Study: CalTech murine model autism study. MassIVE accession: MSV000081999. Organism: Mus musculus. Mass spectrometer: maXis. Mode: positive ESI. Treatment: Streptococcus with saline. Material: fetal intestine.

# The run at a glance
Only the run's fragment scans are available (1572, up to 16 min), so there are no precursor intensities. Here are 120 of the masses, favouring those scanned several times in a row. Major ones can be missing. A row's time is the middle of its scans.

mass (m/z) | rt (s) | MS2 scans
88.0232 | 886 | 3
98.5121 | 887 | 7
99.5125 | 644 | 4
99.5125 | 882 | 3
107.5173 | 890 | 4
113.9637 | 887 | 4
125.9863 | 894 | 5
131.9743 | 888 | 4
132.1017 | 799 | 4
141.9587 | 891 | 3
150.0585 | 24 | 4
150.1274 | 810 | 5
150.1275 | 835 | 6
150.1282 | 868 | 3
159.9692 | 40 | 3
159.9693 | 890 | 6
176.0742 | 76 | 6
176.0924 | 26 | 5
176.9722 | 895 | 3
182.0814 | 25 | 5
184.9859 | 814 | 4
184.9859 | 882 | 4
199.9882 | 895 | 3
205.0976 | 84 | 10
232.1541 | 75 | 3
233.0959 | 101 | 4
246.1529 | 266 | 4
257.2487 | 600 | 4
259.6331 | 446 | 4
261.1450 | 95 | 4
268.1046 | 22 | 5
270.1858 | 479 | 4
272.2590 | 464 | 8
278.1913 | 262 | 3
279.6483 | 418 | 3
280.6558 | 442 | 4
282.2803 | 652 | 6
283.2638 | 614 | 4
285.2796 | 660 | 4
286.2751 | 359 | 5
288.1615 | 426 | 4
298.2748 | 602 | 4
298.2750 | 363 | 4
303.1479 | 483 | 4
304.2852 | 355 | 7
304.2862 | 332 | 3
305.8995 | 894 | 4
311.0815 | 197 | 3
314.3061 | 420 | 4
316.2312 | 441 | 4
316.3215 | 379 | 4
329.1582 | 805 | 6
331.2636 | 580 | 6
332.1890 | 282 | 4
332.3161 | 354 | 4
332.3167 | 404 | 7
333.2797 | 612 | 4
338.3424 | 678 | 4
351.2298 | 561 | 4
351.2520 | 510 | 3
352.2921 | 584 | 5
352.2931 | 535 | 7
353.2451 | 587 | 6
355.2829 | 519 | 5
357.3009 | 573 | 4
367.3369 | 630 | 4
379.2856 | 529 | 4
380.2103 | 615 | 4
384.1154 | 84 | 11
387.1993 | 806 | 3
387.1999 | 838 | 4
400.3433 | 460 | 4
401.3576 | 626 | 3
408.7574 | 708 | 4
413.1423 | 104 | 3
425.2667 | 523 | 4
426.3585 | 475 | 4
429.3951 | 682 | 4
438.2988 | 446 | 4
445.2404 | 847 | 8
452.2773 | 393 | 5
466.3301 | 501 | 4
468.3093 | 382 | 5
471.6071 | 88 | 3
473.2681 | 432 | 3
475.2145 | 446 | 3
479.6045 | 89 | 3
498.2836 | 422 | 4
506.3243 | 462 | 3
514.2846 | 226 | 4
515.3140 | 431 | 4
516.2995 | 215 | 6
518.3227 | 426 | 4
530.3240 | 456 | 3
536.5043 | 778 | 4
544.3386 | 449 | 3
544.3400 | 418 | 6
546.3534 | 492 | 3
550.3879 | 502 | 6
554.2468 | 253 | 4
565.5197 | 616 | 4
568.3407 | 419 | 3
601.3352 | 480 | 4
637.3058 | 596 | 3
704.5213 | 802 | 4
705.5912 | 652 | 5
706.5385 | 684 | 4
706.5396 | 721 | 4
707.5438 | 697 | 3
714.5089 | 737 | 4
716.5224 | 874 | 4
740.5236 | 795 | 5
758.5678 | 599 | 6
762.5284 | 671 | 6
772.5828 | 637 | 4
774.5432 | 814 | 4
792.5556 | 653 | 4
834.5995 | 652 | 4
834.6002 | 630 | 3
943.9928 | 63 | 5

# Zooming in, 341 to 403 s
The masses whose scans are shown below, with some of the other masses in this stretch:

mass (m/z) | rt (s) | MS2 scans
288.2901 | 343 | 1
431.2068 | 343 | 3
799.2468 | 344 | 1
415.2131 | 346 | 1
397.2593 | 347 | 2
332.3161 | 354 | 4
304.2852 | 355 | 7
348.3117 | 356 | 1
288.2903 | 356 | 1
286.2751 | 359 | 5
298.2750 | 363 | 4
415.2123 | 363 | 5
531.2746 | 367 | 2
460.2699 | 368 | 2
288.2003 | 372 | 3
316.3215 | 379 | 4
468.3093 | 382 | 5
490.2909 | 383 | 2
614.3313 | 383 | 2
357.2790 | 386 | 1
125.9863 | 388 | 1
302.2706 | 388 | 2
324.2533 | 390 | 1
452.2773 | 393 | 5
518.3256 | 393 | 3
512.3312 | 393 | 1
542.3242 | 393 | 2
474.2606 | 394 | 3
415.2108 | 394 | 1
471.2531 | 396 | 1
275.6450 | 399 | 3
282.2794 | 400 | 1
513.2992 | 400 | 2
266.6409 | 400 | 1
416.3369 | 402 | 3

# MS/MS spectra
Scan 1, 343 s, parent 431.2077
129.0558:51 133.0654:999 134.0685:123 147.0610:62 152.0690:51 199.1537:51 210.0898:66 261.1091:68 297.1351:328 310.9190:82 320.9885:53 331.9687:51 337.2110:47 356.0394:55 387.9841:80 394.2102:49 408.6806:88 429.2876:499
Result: Ion formula probably C24H31O7+. This scan alone may not settle the call.
Fragment ions:
  133.0654 C9H9O+

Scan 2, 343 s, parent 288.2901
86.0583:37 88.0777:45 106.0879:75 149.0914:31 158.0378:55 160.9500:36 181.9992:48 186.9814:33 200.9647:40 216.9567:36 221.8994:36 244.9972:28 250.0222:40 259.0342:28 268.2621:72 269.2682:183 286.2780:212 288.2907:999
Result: Ion formula probably C17H38NO2+.

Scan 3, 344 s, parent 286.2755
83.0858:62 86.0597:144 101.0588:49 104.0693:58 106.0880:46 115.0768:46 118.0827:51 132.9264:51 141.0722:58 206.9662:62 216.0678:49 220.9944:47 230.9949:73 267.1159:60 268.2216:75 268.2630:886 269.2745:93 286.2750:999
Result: Composition C17H36NO2+; not identified further. This scan alone may not settle the call.
Fragment ions:
  83.0858 C6H11+
  86.0597 C4H8NO+
  101.0588 C5H9O2+
  268.2630 C17H34NO+ loss of H2O
  286.2750 C17H36NO2+ (precursor)
Ranked candidates for C17H35NO2 [M+H]+:
  3-dehydro-15-methylhexadecasphinganine, CC(C)CCCCCCCCCCCC(=O)C(N)CO, p=0.04
  none of these, p=0.96

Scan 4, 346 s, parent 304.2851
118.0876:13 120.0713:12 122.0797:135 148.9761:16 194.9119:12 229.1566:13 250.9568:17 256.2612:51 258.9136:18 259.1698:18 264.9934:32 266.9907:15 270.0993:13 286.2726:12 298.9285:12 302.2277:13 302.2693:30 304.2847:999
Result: Ion formula probably C17H38NO3+.

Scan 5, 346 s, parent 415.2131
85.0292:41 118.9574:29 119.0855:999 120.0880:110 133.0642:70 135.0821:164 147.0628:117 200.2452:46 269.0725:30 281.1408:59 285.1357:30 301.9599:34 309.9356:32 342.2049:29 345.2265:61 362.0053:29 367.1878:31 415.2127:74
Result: Ion formula probably C24H31O6+.
Fragment ions:
  85.0292 C4H5O2+
  119.0855 C9H11+
  133.0642 C9H9O+
  415.2127 C24H31O6+ (precursor)

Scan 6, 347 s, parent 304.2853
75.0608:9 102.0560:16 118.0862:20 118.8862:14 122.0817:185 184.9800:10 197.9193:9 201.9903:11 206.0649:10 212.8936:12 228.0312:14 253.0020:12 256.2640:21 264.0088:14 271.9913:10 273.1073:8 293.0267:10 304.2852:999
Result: Ion formula probably C17H38NO3+.
Fragment ions:
  118.0862 C5H12NO2+
  122.0817 C4H12NO3+
  256.2640 C16H34NO+ loss of CH4O2
  304.2852 C17H38NO3+ (precursor)

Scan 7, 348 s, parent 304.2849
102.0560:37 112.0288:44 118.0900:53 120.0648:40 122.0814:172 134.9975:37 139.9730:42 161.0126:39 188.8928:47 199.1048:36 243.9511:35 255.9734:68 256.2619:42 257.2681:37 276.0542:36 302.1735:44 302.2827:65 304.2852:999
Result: Ion formula probably C17H38NO3+.

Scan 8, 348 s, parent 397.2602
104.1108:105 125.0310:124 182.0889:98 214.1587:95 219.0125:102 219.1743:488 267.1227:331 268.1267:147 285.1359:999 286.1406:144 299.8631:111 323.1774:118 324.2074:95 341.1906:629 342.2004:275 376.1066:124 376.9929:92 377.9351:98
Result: Ion formula probably C22H37O6+. This scan alone may not settle the call.

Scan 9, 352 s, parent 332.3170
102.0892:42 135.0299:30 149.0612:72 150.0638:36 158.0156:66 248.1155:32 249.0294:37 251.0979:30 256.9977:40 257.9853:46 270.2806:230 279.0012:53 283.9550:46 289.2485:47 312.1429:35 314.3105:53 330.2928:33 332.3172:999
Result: Ion formula probably C19H42NO3+. This scan alone may not settle the call.

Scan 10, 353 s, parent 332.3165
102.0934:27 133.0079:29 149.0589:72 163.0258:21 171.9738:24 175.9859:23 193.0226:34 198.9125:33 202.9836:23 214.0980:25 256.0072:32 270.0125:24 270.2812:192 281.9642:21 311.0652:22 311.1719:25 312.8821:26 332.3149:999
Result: Ion formula probably C19H42NO3+. This scan alone may not settle the call.

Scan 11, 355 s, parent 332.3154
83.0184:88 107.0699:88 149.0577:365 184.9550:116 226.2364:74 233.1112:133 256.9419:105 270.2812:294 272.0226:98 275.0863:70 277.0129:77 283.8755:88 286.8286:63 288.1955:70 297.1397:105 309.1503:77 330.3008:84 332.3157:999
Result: Ion formula probably C19H42NO3+. This scan alone may not settle the call.

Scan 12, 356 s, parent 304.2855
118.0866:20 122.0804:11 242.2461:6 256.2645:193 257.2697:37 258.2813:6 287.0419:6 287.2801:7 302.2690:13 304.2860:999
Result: Composition C17H38NO3+; not identified further.

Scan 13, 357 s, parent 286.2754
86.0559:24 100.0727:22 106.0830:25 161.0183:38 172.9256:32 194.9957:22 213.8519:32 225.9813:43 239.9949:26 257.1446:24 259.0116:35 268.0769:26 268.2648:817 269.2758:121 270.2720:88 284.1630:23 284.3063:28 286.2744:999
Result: Composition C17H36NO2+; not identified further. This scan alone may not settle the call.

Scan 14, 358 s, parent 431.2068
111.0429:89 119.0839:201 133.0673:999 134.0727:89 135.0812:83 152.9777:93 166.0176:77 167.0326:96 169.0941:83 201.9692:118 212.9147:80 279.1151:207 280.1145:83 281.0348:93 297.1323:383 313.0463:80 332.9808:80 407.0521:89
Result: Ion formula probably C24H31O7+. Much of the strong signal is not assigned to this ion.

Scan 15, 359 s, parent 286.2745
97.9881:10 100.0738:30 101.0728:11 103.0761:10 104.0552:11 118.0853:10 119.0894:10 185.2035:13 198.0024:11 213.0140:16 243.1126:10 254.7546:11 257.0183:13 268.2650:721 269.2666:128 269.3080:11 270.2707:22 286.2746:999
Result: Composition C17H36NO2+; not identified further. This scan alone may not settle the call.

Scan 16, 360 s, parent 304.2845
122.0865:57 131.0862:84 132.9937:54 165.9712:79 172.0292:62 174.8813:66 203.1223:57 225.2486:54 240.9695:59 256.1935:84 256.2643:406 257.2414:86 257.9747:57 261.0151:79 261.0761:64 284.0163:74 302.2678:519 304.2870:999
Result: Formula candidates: C17H38NO3+, score 0.13.

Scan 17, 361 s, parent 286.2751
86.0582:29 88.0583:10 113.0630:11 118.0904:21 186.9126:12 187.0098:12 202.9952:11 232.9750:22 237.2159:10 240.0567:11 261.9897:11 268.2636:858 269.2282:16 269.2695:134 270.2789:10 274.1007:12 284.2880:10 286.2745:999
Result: Ion C17H36NO2+, likely [M+H]+ of C17H35NO2; structure open. This scan alone may not settle the call.
Fragment ions:
  268.2636 C17H34NO+ loss of H2O
  286.2745 C17H36NO2+ (precursor)

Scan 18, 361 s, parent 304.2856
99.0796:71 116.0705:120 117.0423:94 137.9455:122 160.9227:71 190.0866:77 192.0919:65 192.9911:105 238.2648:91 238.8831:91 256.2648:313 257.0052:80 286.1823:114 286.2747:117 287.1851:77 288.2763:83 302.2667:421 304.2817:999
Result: Neutral losses: H2O to 286.2747.

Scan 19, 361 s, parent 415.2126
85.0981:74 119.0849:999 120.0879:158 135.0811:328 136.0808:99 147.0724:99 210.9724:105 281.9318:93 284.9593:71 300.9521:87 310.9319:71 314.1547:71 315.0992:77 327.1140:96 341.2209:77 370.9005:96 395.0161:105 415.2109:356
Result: Ion formula probably C24H31O6+.
Fragment ions:
  119.0849 C9H11+
  135.0811 C9H11O+
  415.2109 C24H31O6+ (precursor)

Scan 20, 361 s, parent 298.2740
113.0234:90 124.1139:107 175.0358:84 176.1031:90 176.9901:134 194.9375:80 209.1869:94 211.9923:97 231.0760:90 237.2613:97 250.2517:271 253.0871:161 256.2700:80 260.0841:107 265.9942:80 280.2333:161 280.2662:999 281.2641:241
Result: Composition C18H36NO2+; not identified further.

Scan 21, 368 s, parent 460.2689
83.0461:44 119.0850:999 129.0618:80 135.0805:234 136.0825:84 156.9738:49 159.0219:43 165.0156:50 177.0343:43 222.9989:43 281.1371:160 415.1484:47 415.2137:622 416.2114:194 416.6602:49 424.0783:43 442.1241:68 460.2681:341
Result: Small ions: 135.0805 C9H11O+, 119.0850 C9H11+.

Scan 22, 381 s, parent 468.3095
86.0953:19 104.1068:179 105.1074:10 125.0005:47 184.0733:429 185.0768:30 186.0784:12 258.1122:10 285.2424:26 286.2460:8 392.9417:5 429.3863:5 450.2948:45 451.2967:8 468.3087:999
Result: lysophosphatidylcholine; LPC 14:0; C22H46NO7P; [M+H]+.
Fragment ions:
  104.1068 C5H14NO+
  125.0005 C2H6O4P+
  184.0733 C5H15NO4P+
  285.2424 C17H33O3+
  468.3087 C22H47NO7P+ (precursor)

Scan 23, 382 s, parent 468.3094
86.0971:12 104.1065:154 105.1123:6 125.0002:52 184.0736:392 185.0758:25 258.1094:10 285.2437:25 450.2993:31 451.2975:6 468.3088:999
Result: lysophosphatidylcholine; LPC 14:0; C22H46NO7P; [M+H]+.
Fragment ions:
  104.1065 C5H14NO+
  125.0002 C2H6O4P+
  184.0736 C5H15NO4P+
  450.2993 C22H45NO6P+ loss of H2O
  468.3088 C22H47NO7P+ (precursor)

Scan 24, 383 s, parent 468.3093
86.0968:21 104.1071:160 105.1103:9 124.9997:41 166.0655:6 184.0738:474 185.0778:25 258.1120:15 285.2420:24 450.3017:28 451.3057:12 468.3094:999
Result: [M+H]+ of LPC 14:0, C22H46NO7P (rule-based lipid annotation).
Fragment ions:
  86.0968 C5H12N+
  104.1071 C5H14NO+
  124.9997 C2H6O4P+
  184.0738 C5H15NO4P+
  285.2420 C17H33O3+
  468.3094 C22H47NO7P+ (precursor)

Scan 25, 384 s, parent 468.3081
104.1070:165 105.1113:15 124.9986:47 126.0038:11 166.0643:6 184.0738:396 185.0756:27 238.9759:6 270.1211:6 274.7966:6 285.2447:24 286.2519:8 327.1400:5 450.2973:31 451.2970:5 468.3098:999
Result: Level 3: LPC 14:0 | C22H46NO7P | [M+H]+.
Fragment ions:
  104.1070 C5H14NO+
  184.0738 C5H15NO4P+
  450.2973 C22H45NO6P+ loss of H2O
  468.3098 C22H47NO7P+ (precursor)

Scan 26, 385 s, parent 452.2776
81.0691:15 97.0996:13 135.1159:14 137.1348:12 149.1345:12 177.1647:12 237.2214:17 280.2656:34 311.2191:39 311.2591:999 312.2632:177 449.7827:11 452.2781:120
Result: lysophosphatidylethanolamine; LPE 16:1; C21H42NO7P; [M+H]+.
Fragment ions:
  311.2591 C19H35O3+
  452.2781 C21H43NO7P+ (precursor)

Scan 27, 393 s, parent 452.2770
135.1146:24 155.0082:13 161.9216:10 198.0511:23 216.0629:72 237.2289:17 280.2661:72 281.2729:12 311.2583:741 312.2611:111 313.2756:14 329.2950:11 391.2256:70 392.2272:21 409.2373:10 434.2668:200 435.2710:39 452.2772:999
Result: lysophosphatidylethanolamine; LPE 16:1; C21H42NO7P; [M+H]+. The chain is known only by its carbons and double bonds.
Fragment ions:
  216.0629 C5H15NO6P+
  311.2583 C19H35O3+
  391.2256 C19H36O6P+ loss of C2H7NO
  434.2668 C21H41NO6P+ loss of H2O
  452.2772 C21H43NO7P+ (precursor)

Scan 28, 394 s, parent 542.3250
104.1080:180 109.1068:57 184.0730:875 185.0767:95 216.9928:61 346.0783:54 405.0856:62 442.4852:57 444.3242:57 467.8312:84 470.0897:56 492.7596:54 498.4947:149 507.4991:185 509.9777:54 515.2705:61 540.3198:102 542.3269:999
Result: Fragments are those of a lysophosphatidylcholine. Mass fits LPC 20:5, C28H48NO7P, as [M+H]+. Double-bond position and branching are not determined.
Fragment ions:
  184.0730 C5H15NO4P+
  444.3242 C24H47NO4P+ loss of C4H2O3

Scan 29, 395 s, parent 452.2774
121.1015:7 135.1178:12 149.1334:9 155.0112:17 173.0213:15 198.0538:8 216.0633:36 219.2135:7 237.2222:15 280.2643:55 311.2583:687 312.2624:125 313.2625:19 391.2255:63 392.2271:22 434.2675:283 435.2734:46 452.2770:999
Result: lysophosphatidylethanolamine; LPE 16:1; C21H42NO7P; [M+H]+.
Fragment ions:
  216.0633 C5H15NO6P+
  280.2643 C18H34NO+
  311.2583 C19H35O3+
  391.2255 C19H36O6P+ loss of C2H7NO
  434.2675 C21H41NO6P+ loss of H2O
  452.2770 C21H43NO7P+ (precursor)

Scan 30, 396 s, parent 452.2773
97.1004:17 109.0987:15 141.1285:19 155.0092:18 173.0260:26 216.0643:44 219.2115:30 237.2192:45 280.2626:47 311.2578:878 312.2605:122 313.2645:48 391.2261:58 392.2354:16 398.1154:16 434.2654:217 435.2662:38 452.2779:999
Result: Level 3: LPE 16:1 | C21H42NO7P | [M+H]+. The chain is known only by its carbons and double bonds.
Fragment ions:
  280.2626 C18H34NO+
  311.2578 C19H35O3+
  434.2654 C21H41NO6P+ loss of H2O
  452.2779 C21H43NO7P+ (precursor)

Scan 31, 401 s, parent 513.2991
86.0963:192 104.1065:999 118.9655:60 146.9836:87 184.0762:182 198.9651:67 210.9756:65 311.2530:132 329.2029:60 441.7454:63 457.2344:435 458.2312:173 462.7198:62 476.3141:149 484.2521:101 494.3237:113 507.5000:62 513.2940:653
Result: Neutral losses: C4H8 to 457.2344. Small ions: 104.1065 C5H14NO+, 86.0963 C5H12N+. Often a marker: 104.1065 (choline); isomers are possible.

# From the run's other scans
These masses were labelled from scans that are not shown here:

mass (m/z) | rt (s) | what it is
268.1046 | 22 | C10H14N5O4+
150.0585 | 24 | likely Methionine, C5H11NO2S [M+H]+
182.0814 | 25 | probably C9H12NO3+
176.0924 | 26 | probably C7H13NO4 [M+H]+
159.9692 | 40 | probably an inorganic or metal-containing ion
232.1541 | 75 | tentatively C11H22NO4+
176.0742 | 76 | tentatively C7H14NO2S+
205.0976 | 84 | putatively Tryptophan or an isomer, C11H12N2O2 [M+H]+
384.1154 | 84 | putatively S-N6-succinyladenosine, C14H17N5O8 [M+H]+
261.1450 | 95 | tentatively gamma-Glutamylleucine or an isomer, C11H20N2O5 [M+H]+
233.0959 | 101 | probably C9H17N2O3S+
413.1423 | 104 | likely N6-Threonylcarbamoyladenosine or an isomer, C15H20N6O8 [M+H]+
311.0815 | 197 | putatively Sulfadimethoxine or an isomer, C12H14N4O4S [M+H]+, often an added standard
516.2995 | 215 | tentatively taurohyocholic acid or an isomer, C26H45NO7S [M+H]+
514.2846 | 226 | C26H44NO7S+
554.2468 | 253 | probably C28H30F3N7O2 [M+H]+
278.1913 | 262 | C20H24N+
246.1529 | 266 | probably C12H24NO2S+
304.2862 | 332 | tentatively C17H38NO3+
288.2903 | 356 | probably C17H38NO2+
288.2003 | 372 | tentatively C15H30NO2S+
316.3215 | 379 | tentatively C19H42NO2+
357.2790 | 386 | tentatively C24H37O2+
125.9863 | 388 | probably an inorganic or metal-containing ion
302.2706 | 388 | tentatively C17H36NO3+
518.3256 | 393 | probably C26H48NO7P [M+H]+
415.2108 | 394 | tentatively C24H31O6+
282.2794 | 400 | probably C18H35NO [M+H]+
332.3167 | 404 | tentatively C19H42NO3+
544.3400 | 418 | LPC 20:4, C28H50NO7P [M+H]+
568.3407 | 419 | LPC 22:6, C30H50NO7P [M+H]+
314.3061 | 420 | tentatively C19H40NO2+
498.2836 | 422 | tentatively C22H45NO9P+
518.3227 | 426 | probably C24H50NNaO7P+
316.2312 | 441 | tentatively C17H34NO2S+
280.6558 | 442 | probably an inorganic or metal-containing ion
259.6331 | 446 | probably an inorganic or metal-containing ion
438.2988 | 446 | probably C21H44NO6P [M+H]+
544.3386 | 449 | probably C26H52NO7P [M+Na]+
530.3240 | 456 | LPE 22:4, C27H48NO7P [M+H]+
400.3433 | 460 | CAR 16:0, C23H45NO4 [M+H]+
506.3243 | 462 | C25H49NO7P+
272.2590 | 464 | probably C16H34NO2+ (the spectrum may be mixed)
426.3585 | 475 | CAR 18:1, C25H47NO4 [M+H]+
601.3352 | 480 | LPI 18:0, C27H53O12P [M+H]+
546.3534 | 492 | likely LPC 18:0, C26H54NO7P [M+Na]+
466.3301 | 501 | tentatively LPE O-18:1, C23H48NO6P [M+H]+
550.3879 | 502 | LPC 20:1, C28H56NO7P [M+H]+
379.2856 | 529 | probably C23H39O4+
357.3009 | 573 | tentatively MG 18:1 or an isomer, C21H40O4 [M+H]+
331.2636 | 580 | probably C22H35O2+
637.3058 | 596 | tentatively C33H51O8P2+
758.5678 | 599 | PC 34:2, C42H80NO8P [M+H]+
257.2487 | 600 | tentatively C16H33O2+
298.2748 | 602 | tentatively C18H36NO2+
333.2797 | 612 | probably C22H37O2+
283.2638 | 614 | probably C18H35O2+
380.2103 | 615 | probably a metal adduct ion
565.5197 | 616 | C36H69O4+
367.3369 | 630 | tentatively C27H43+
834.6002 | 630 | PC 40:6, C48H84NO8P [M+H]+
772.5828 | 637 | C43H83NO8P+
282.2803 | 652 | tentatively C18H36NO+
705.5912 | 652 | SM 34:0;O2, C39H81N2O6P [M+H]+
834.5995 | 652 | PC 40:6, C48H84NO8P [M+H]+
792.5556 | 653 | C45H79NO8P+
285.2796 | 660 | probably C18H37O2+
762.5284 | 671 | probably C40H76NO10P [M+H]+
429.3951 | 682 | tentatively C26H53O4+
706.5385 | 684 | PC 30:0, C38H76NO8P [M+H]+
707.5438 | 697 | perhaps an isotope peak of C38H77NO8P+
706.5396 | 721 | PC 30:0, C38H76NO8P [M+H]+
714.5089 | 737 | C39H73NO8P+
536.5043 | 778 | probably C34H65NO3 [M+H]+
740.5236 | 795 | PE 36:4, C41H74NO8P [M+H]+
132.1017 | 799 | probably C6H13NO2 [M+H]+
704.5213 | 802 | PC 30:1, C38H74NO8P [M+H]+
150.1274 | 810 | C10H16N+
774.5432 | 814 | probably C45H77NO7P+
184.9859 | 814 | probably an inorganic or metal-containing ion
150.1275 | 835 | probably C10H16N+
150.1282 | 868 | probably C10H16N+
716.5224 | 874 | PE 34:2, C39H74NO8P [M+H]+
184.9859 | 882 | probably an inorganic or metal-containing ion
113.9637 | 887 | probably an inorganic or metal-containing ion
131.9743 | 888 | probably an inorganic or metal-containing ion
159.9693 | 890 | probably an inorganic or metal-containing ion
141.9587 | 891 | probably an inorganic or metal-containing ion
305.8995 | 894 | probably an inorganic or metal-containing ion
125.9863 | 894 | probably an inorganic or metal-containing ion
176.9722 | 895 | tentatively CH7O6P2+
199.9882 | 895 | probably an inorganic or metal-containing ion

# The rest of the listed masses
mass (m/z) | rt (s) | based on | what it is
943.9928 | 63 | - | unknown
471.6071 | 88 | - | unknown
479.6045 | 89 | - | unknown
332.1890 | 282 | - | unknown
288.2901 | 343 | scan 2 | tentatively C17H38NO2+
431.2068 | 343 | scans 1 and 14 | tentatively C24H31O7+
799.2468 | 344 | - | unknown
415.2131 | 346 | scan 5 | tentatively C24H31O6+
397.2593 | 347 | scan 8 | tentatively C22H37O6+
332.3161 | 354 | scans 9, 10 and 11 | tentatively C19H42NO3+
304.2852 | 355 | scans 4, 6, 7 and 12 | tentatively C17H38NO3+
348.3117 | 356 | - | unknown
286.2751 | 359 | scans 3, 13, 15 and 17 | probably C17H35NO2 [M+H]+
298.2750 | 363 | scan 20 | probably C18H36NO2+
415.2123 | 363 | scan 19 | tentatively C24H31O6+
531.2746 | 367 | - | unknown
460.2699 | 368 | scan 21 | unknown
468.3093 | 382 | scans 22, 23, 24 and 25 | LPC 14:0, C22H46NO7P [M+H]+
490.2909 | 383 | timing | probably [M+Na]+ of the molecule that gives 468.3093 (LPC 14:0)
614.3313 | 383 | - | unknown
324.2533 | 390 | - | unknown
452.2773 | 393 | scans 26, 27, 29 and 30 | LPE 16:1, C21H42NO7P [M+H]+
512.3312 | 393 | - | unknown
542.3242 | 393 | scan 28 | LPC 20:5, C28H48NO7P [M+H]+
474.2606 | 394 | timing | probably [M+Na]+ of the molecule that gives 452.2773 (LPE 16:1)
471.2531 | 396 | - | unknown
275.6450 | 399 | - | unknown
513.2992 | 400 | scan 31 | unknown
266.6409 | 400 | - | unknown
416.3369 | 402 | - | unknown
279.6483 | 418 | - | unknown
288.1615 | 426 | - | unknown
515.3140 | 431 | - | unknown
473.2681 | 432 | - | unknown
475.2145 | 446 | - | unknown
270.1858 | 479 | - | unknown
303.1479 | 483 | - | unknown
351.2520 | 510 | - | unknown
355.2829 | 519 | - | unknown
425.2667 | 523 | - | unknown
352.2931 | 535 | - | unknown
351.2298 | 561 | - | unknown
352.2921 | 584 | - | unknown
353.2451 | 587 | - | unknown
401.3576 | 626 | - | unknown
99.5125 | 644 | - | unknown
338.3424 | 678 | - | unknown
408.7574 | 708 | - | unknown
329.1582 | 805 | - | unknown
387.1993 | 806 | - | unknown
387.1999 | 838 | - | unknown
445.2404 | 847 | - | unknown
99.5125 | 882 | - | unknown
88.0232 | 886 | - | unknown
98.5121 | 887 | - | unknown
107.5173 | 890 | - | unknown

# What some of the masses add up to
- At 382 s, 2 masses probably come from one molecule, LPC 14:0 (C22H46NO7P): 468.3093 [M+H]+ and 490.2909 [M+Na]+.
- At 393 s, 2 masses probably come from one molecule, LPE 16:1 (C21H42NO7P): 452.2773 [M+H]+ and 474.2606 [M+Na]+.